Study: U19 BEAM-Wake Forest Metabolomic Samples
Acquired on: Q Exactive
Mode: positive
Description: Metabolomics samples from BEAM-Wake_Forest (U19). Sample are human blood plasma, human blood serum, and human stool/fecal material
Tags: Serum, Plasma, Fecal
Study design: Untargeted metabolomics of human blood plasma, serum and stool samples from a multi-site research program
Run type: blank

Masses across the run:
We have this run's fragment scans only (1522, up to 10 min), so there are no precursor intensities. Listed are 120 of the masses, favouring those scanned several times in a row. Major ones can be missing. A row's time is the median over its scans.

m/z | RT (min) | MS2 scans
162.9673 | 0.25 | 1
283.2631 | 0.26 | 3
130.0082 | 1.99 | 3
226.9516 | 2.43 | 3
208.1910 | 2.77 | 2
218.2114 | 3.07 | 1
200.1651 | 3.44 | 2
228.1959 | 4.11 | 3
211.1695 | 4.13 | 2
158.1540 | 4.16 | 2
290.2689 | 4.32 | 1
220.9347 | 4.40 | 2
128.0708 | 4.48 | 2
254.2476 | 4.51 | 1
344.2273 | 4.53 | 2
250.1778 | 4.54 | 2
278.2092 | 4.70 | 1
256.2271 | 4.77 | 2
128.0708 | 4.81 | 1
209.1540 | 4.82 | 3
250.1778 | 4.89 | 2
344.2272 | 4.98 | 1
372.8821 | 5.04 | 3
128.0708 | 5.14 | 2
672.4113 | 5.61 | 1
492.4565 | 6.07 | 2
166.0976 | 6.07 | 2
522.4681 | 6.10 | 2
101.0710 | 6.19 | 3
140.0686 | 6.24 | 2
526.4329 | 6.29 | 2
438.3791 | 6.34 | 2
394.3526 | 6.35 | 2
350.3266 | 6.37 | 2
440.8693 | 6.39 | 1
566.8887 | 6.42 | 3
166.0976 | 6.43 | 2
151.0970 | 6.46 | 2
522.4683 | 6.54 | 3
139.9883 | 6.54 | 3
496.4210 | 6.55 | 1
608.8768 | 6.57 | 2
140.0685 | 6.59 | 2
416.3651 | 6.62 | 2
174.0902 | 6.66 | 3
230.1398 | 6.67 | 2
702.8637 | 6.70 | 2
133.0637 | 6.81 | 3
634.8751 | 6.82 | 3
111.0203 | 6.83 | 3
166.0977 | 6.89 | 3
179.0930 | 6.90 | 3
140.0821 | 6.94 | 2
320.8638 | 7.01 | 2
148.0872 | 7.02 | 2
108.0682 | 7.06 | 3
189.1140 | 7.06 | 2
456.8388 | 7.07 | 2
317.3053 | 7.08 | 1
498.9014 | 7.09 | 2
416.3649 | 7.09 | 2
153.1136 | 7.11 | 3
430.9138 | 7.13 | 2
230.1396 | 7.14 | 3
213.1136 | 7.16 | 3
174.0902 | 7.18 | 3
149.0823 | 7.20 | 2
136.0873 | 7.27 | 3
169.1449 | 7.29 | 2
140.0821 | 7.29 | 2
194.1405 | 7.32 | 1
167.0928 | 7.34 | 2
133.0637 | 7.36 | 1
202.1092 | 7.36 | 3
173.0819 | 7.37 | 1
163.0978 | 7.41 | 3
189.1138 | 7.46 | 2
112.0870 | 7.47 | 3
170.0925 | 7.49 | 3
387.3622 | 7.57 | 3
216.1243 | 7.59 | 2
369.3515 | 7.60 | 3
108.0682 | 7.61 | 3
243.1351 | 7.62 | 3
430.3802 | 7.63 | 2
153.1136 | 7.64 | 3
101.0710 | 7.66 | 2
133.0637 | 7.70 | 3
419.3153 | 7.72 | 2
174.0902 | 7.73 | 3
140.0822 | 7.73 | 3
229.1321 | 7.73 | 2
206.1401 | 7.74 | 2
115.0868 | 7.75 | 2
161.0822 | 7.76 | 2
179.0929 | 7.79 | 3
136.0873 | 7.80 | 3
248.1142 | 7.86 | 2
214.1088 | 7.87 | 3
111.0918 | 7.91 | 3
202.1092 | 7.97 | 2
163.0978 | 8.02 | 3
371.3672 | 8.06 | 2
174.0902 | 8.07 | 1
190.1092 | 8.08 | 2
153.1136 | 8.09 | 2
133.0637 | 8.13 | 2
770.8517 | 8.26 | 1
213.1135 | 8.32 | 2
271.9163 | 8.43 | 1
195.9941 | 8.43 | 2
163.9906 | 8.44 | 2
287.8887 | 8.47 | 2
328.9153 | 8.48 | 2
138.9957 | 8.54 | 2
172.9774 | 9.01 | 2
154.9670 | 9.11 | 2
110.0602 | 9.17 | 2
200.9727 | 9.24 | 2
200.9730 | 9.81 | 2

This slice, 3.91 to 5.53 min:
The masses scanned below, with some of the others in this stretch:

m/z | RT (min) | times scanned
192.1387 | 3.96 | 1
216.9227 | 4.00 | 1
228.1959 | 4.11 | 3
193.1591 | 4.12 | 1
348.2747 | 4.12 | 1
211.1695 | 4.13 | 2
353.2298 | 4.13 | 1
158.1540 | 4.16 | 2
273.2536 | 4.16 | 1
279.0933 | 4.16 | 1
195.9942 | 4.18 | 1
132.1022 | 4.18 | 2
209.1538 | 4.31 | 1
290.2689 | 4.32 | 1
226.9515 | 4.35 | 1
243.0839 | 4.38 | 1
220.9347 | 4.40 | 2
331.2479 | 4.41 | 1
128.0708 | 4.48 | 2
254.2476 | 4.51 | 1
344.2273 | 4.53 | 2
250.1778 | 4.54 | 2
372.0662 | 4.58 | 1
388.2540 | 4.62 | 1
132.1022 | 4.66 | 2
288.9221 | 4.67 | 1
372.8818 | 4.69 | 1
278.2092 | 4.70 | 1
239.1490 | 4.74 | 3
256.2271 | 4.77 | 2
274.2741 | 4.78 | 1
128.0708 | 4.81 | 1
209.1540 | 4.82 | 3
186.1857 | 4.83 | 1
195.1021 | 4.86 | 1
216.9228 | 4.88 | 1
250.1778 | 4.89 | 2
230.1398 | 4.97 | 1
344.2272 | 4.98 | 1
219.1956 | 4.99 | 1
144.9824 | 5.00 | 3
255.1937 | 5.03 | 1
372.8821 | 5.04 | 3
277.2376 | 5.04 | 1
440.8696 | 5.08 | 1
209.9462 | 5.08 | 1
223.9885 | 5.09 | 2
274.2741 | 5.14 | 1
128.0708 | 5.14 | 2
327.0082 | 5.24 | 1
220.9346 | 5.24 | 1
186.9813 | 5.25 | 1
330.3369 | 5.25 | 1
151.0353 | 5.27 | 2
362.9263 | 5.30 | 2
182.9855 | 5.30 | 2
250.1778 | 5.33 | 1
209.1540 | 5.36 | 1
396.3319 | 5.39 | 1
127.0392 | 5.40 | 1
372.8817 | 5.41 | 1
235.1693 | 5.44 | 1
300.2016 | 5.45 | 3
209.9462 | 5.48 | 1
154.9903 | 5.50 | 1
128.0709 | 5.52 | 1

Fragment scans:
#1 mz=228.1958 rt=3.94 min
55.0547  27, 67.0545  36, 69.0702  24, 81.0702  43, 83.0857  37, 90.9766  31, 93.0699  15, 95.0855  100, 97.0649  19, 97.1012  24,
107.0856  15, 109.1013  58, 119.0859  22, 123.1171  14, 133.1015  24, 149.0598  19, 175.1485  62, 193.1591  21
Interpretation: The ion is C13H26NO2+. Confidence 1.00. Likely class: Fatty Acyls.
Peaks:
  193.1591 C13H21O+ (loss of H2O + NH3)
  175.1485 C13H19+ (loss of 2 H2O + NH3)
  133.1015 C10H13+
  123.1171 C9H15+
  119.0859 C9H11+
  109.1013 C8H13+
  107.0856 C8H11+
  97.1012 C7H13+
  97.0649 C6H9O+
  95.0855 C7H11+
  93.0699 C7H9+
  83.0857 C6H11+
  81.0702 C6H9+
  69.0702 C5H9+
  67.0545 C5H7+
  55.0547 C4H7+

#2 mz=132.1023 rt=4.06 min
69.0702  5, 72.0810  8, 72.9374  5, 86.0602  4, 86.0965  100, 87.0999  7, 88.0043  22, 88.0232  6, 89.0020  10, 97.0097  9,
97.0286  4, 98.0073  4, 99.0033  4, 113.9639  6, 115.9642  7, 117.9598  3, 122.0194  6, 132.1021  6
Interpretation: C6H14NO2+; most likely C6H13NO2 as [M+H]+. No structure assigned. Confidence 0.95. Likely class: Carboxylic acids and derivatives.
Peaks:
  132.1021 C6H14NO2+ (precursor)
  86.0965 C5H12N+ (loss of CH2O2)
  72.0810 C4H10N+ (loss of C2H4O2)
  69.0702 C5H9+ (loss of CH5NO2)
Chance of each structure for C6H13NO2 [M+H]+:
  Leucine, CC(C)CC(N)C(=O)O, p=0.13
  Isoleucine, CCC(C)C(N)C(=O)O, p=0.06
  Norleucine, CCCCC(N)C(=O)O, p=0.04
  none of these, p=0.77

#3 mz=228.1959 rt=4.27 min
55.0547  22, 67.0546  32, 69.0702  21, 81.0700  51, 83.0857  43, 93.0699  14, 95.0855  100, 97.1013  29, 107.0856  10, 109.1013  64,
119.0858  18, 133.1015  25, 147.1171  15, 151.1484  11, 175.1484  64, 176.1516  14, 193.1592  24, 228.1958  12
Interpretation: The ion is C13H26NO2+. Confidence 1.00. Likely class: Fatty Acyls.
Peaks:
  228.1958 C13H26NO2+ (precursor)
  193.1592 C13H21O+ (loss of H2O + NH3)
  175.1484 C13H19+ (loss of 2 H2O + NH3)
  151.1484 C11H19+ (loss of C2H7NO2)
  147.1171 C11H15+
  133.1015 C10H13+
  119.0858 C9H11+
  109.1013 C8H13+
  107.0856 C8H11+
  97.1013 C7H13+
  95.0855 C7H11+
  93.0699 C7H9+
  83.0857 C6H11+
  81.0700 C6H9+
  69.0702 C5H9+
  67.0546 C5H7+
  55.0547 C4H7+

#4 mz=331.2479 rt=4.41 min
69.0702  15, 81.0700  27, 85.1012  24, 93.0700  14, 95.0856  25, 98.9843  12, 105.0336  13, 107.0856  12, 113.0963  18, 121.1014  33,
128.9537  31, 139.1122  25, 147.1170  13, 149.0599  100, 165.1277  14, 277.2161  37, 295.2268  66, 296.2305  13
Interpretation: C18H35O5+; most likely C18H34O5 as [M+H]+. No structure assigned. Confidence 0.94.
Peaks:
  295.2268 C18H31O3+ (loss of 2 H2O)
  277.2161 C18H29O2+ (loss of 3 H2O)
  165.1277 C11H17O+
  149.0599 C9H9O2+
  147.1170 C11H15+
  139.1122 C9H15O+
  121.1014 C9H13+
  113.0963 C7H13O+
  107.0856 C8H11+
  105.0336 C7H5O+
  95.0856 C7H11+
  93.0700 C7H9+
  85.1012 C6H13+
  81.0700 C6H9+
  69.0702 C5H9+

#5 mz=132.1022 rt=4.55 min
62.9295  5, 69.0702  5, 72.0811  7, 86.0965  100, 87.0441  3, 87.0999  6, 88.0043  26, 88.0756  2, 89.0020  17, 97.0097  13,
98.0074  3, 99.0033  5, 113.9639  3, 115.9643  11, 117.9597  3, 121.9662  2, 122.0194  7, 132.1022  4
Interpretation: C6H14NO2+; most likely C6H13NO2 as [M+H]+. No structure assigned. Confidence 0.97. Likely class: Carboxylic acids and derivatives.
Peaks:
  132.1022 C6H14NO2+ (precursor)
  86.0965 C5H12N+ (loss of CH2O2)
  72.0811 C4H10N+ (loss of C2H4O2)
  69.0702 C5H9+ (loss of CH5NO2)
Chance of each structure for C6H13NO2 [M+H]+:
  Leucine, CC(C)CC(N)C(=O)O, p=0.13
  Isoleucine, CCC(C)C(N)C(=O)O, p=0.06
  Norleucine, CCCCC(N)C(=O)O, p=0.04
  none of these, p=0.77

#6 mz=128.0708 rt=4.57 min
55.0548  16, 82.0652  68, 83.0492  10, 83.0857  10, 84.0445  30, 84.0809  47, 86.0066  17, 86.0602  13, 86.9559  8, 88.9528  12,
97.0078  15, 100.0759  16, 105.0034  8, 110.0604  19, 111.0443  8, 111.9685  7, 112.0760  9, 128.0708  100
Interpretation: The ion is C6H10NO2+. Confidence 1.00.
Peaks:
  128.0708 C6H10NO2+ (precursor)
  111.0443 C6H7O2+ (loss of NH3)
  110.0604 C6H8NO+ (loss of H2O)
  100.0759 C5H10NO+ (loss of CO)
  86.0602 C4H8NO+ (loss of C2H2O)
  84.0809 C5H10N+ (loss of CO2)
  84.0445 C4H6NO+ (loss of C2H4O)
  83.0492 C5H7O+ (loss of CH3NO)
  82.0652 C5H8N+ (loss of CH2O2)
  55.0548 C4H7+ (loss of C2H3NO2)

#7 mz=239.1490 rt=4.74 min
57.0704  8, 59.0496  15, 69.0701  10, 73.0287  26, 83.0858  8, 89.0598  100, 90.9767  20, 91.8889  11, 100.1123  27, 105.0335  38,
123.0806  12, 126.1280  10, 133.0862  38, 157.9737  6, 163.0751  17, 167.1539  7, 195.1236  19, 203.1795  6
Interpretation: C10H23O6+; most likely C10H22O6 as [M+H]+. No structure assigned. Confidence 0.94. Likely class: Organooxygen compounds.
Peaks:
  195.1236 C8H19O5+ (loss of C2H4O)
  133.0862 C6H13O3+
  123.0806 C8H11O+
  105.0335 C7H5O+
  89.0598 C4H9O2+
  83.0858 C6H11+
  73.0287 C3H5O2+
  69.0701 C5H9+
  59.0496 C3H7O+
  57.0704 C4H9+

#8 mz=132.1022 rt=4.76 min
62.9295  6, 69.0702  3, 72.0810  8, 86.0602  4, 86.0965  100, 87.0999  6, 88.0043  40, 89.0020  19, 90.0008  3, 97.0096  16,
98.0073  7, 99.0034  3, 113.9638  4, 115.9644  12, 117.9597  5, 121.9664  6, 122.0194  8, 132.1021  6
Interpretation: C6H14NO2+; most likely C6H13NO2 as [M+H]+. No structure assigned. Confidence 0.96. Likely class: Carboxylic acids and derivatives.
Peaks:
  132.1021 C6H14NO2+ (precursor)
  86.0965 C5H12N+ (loss of CH2O2)
  72.0810 C4H10N+ (loss of C2H4O2)
Chance of each structure for C6H13NO2 [M+H]+:
  Leucine, CC(C)CC(N)C(=O)O, p=0.13
  Isoleucine, CCC(C)C(N)C(=O)O, p=0.06
  Norleucine, CCCCC(N)C(=O)O, p=0.04
  none of these, p=0.77

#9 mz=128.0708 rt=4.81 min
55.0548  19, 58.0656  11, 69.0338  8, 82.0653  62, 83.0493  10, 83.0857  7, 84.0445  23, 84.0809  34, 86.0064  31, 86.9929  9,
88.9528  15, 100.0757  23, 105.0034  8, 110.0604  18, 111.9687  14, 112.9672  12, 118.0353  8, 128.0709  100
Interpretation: The ion is C6H10NO2+. Confidence 1.00.
Peaks:
  128.0709 C6H10NO2+ (precursor)
  110.0604 C6H8NO+ (loss of H2O)
  100.0757 C5H10NO+ (loss of CO)
  84.0809 C5H10N+ (loss of CO2)
  84.0445 C4H6NO+ (loss of C2H4O)
  83.0493 C5H7O+ (loss of CH3NO)
  82.0653 C5H8N+ (loss of CH2O2)
  69.0338 C4H5O+ (loss of C2H5NO)
  58.0656 C3H8N+ (loss of C3H2O2)
  55.0548 C4H7+ (loss of C2H3NO2)
Chance of each structure for C6H11NO3 [M+H-H2O]+:
  Allysine, NC(CCCC=O)C(=O)O, p=0.07
  5-oxo-norleucine, CC(=O)CCC(N)C(=O)O, p=0.04
  4-amino-5-oxohexanoic acid, CC(=O)C(N)CCC(=O)O, p=0.04
  none of these, p=0.85

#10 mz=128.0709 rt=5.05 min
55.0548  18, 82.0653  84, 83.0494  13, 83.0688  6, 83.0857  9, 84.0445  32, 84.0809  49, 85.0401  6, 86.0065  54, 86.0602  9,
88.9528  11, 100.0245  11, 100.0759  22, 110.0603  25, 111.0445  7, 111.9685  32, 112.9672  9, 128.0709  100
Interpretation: The ion is C6H10NO2+. Confidence 1.00.
Peaks:
  128.0709 C6H10NO2+ (precursor)
  111.0445 C6H7O2+ (loss of NH3)
  110.0603 C6H8NO+ (loss of H2O)
  100.0759 C5H10NO+ (loss of CO)
  86.0602 C4H8NO+ (loss of C2H2O)
  84.0809 C5H10N+ (loss of CO2)
  84.0445 C4H6NO+ (loss of C2H4O)
  83.0494 C5H7O+ (loss of CH3NO)
  82.0653 C5H8N+ (loss of CH2O2)
  55.0548 C4H7+ (loss of C2H3NO2)
Chance of each structure for C6H11NO3 [M+H-H2O]+:
  Allysine, NC(CCCC=O)C(=O)O, p=0.07
  5-oxo-norleucine, CC(=O)CCC(N)C(=O)O, p=0.04
  4-amino-5-oxohexanoic acid, CC(=O)C(N)CCC(=O)O, p=0.04
  none of these, p=0.85

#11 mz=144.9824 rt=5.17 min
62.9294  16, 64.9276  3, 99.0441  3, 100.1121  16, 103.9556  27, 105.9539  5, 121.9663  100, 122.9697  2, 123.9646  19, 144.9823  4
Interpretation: Likely inorganic or metal-containing ion. Confidence 0.80.

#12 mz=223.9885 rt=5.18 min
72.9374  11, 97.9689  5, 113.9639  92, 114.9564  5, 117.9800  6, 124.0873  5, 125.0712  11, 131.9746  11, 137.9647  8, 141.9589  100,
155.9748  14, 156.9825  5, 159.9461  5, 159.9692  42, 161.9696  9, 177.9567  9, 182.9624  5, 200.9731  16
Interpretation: Likely inorganic or metal-containing ion. Confidence 0.80.

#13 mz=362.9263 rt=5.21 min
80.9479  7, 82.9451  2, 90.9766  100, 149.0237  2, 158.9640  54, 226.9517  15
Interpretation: Likely salt cluster ion. Confidence 0.94.

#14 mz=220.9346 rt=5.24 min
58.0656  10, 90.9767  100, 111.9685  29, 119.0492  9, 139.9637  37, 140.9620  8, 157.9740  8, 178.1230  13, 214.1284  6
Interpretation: Likely inorganic or metal-containing ion. Confidence 0.80.

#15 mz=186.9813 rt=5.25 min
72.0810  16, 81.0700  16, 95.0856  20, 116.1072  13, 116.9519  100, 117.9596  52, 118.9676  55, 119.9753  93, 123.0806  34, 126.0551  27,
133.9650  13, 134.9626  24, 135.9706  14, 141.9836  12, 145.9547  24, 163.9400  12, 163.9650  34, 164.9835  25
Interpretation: Likely inorganic or metal-containing ion. Confidence 0.80.

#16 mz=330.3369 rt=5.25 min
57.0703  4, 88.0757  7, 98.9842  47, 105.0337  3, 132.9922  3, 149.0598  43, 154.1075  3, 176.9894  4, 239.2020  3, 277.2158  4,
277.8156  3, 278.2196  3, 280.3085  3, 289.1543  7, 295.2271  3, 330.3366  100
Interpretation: C20H44NO2+; most likely C20H40O2 as [M+NH4]+. No structure assigned.

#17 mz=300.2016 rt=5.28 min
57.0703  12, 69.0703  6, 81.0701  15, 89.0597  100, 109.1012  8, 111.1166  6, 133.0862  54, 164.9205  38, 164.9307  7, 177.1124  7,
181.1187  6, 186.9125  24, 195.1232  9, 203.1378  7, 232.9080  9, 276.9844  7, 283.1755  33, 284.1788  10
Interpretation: Tentatively Hexaethylene glycol, OCCOCCOCCOCCOCCOCCO (C12H26O7, [M+NH4]+). Confidence 0.65. Likely class: Organooxygen compounds.
Peaks:
  283.1755 C12H27O7+ (loss of NH3)
  195.1232 C8H19O5+
  133.0862 C6H13O3+
  111.1166 C8H15+
  109.1012 C8H13+
  89.0597 C4H9O2+
  81.0701 C6H9+
  69.0703 C5H9+
  57.0703 C4H9+
Chance of each structure for C12H26O7 [M+NH4]+:
  Hexaethylene glycol, OCCOCCOCCOCCOCCOCCO, p=0.65
  none of these, p=0.35

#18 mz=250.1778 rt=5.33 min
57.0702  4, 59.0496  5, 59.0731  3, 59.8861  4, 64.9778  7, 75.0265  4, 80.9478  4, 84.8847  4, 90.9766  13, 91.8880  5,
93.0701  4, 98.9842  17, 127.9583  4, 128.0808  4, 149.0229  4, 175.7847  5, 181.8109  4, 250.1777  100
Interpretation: The ion is C13H25NNaO2+. Another ion of the same compound would help confirm this.

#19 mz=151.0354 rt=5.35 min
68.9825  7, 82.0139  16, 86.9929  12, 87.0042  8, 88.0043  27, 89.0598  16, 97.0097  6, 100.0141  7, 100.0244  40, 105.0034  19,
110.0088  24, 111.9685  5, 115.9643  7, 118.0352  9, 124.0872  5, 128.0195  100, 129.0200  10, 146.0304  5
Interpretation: Likely magnesium adduct ion: MgC5H7N2O2+. A better scan would help confirm this. Confidence 0.77.

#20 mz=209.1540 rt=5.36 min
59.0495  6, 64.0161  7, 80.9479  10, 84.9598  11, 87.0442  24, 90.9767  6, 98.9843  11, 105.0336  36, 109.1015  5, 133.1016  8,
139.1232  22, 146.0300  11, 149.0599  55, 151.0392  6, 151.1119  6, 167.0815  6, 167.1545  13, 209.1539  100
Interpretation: Ion formula probably C13H21O2+.

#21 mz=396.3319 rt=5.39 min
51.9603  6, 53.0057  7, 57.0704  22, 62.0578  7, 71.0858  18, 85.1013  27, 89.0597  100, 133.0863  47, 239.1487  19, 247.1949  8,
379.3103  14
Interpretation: Tentatively 2-[2-[2-[2-(2-decoxyethoxy)ethoxy]ethoxy]ethoxy]ethanol, CCCCCCCCCCOCCOCCOCCOCCOCCO or a related isomer (C20H42O6, [M+NH4]+). Confidence 0.51. Likely class: Organooxygen compounds.
Peaks:
  239.1487 C10H23O6+
  133.0863 C6H13O3+
  89.0597 C4H9O2+
  85.1013 C6H13+
  71.0858 C5H11+
  57.0704 C4H9+

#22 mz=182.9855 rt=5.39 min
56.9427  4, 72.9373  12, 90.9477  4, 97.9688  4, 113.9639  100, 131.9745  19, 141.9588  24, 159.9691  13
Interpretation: Likely inorganic or metal-containing ion. Confidence 0.80.

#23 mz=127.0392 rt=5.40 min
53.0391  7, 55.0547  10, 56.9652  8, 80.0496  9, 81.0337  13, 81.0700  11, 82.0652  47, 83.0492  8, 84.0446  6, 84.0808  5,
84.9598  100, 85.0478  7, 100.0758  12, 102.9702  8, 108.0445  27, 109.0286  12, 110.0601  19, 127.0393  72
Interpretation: Ion formula probably C6H7O3+. The call may need more than this one scan. Some main peaks are unassigned, so the spectrum may be mixed.

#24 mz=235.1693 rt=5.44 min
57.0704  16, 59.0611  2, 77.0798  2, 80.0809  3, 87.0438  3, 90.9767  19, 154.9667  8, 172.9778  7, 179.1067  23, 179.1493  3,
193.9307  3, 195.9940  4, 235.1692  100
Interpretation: Likely 3,5-Ditert-butyl-4-hydroxybenzaldehyde, CC(C)(C)c1cc(C=O)cc(C(C)(C)C)c1O (C15H22O2, [M+H]+).

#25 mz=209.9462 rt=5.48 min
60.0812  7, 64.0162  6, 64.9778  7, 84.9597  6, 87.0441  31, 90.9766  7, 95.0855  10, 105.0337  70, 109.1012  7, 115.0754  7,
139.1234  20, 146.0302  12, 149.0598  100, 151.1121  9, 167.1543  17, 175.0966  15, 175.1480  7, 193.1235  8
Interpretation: No formula scored well. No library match.

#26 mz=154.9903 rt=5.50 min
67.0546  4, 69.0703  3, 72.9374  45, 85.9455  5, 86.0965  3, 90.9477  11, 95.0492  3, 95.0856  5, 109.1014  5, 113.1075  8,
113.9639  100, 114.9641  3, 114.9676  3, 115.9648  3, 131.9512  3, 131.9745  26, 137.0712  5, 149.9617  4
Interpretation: Likely inorganic or metal-containing ion. Confidence 0.80.

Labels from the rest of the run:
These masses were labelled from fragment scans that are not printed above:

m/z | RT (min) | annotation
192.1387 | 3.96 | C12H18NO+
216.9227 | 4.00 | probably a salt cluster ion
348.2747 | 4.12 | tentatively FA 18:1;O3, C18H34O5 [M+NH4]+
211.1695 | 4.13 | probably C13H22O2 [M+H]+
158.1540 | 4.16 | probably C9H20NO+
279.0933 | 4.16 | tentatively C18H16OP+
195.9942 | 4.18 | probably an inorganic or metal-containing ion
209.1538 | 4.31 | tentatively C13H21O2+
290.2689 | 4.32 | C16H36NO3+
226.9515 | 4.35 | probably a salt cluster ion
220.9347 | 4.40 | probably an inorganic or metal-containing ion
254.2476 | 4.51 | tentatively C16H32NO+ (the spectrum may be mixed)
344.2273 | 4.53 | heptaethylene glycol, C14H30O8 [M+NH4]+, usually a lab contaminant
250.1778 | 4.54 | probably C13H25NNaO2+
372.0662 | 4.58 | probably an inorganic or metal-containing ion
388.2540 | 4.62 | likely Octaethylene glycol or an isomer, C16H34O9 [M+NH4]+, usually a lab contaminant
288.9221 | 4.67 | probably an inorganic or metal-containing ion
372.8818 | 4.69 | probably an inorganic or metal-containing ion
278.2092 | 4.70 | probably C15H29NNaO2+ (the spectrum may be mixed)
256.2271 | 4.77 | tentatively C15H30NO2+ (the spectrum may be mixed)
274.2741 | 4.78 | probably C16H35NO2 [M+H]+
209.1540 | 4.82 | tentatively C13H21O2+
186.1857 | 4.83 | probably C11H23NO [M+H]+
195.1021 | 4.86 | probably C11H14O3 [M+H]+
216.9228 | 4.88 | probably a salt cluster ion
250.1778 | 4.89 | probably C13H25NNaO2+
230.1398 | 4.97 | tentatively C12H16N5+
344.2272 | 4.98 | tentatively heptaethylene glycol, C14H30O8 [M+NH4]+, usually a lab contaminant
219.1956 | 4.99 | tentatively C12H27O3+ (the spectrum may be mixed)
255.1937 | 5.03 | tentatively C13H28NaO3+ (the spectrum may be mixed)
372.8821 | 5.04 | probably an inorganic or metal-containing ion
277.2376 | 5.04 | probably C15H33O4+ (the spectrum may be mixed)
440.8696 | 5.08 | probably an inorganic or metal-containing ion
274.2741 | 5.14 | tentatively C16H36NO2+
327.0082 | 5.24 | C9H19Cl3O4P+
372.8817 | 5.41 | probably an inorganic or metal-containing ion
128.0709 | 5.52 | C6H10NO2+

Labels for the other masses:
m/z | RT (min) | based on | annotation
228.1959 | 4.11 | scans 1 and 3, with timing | probably [M+NH4]+ of the molecule that gives 211.1695 (C13H22O2)
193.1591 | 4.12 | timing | probably [M+H-H2O]+ of the molecule that gives 211.1695 (C13H22O2)
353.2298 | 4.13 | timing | probably [M+Na]+ of the molecule that gives 348.2747 (tentatively FA 18:1;O3)
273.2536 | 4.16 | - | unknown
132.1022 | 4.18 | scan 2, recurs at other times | probably C6H13NO2 [M+H]+ (perhaps background, or a peak's tail)
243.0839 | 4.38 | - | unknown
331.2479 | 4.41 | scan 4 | probably C18H34O5 [M+H]+
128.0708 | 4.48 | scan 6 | C6H10NO2+
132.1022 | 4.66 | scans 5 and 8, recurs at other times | probably C6H13NO2 [M+H]+ (perhaps background, or a peak's tail)
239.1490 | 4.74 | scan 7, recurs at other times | probably C10H22O6 [M+H]+ (perhaps background, or a peak's tail)
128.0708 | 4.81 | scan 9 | C6H10NO2+
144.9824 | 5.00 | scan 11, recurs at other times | probably an inorganic or metal-containing ion (perhaps background, or a peak's tail)
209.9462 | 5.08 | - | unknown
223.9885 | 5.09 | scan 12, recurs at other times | probably an inorganic or metal-containing ion (perhaps background, or a peak's tail)
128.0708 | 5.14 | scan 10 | C6H10NO2+
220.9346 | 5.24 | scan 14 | probably an inorganic or metal-containing ion
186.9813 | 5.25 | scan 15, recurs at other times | probably an inorganic or metal-containing ion (perhaps background, or a peak's tail)
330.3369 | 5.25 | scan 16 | probably C20H40O2 [M+NH4]+
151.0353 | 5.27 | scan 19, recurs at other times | probably a magnesium adduct ion (perhaps background, or a peak's tail)
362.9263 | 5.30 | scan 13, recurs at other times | probably a salt cluster ion (perhaps background, or a peak's tail)
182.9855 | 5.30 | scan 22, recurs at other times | probably an inorganic or metal-containing ion (perhaps background, or a peak's tail)
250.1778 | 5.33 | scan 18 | probably C13H25NNaO2+
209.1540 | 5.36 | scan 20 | tentatively C13H21O2+
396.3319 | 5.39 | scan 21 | tentatively 2-[2-[2-[2-(2-decoxyethoxy)ethoxy]ethoxy]ethoxy]ethanol or an isomer, C20H42O6 [M+NH4]+, usually a lab contaminant
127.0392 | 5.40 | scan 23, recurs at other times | tentatively C6H7O3+ (the spectrum may be mixed) (perhaps background, or a peak's tail)
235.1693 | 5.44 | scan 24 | likely 3,5-Ditert-butyl-4-hydroxybenzaldehyde, C15H22O2 [M+H]+, usually a lab contaminant
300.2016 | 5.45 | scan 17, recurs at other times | tentatively Hexaethylene glycol, C12H26O7 [M+NH4]+, usually a lab contaminant (perhaps background, or a peak's tail)
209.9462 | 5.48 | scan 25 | unknown
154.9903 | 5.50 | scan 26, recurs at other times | probably an inorganic or metal-containing ion (perhaps background, or a peak's tail)

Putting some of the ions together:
- At 4.12 min, 2 masses probably come from one molecule, tentatively FA 18:1;O3 (C18H34O5): 348.2747 [M+NH4]+ and 353.2298 [M+Na]+.
- At 4.13 min, 3 masses probably come from one molecule, C13H22O2: 211.1695 [M+H]+, 228.1959 [M+NH4]+ and 193.1591 [M+H-H2O]+.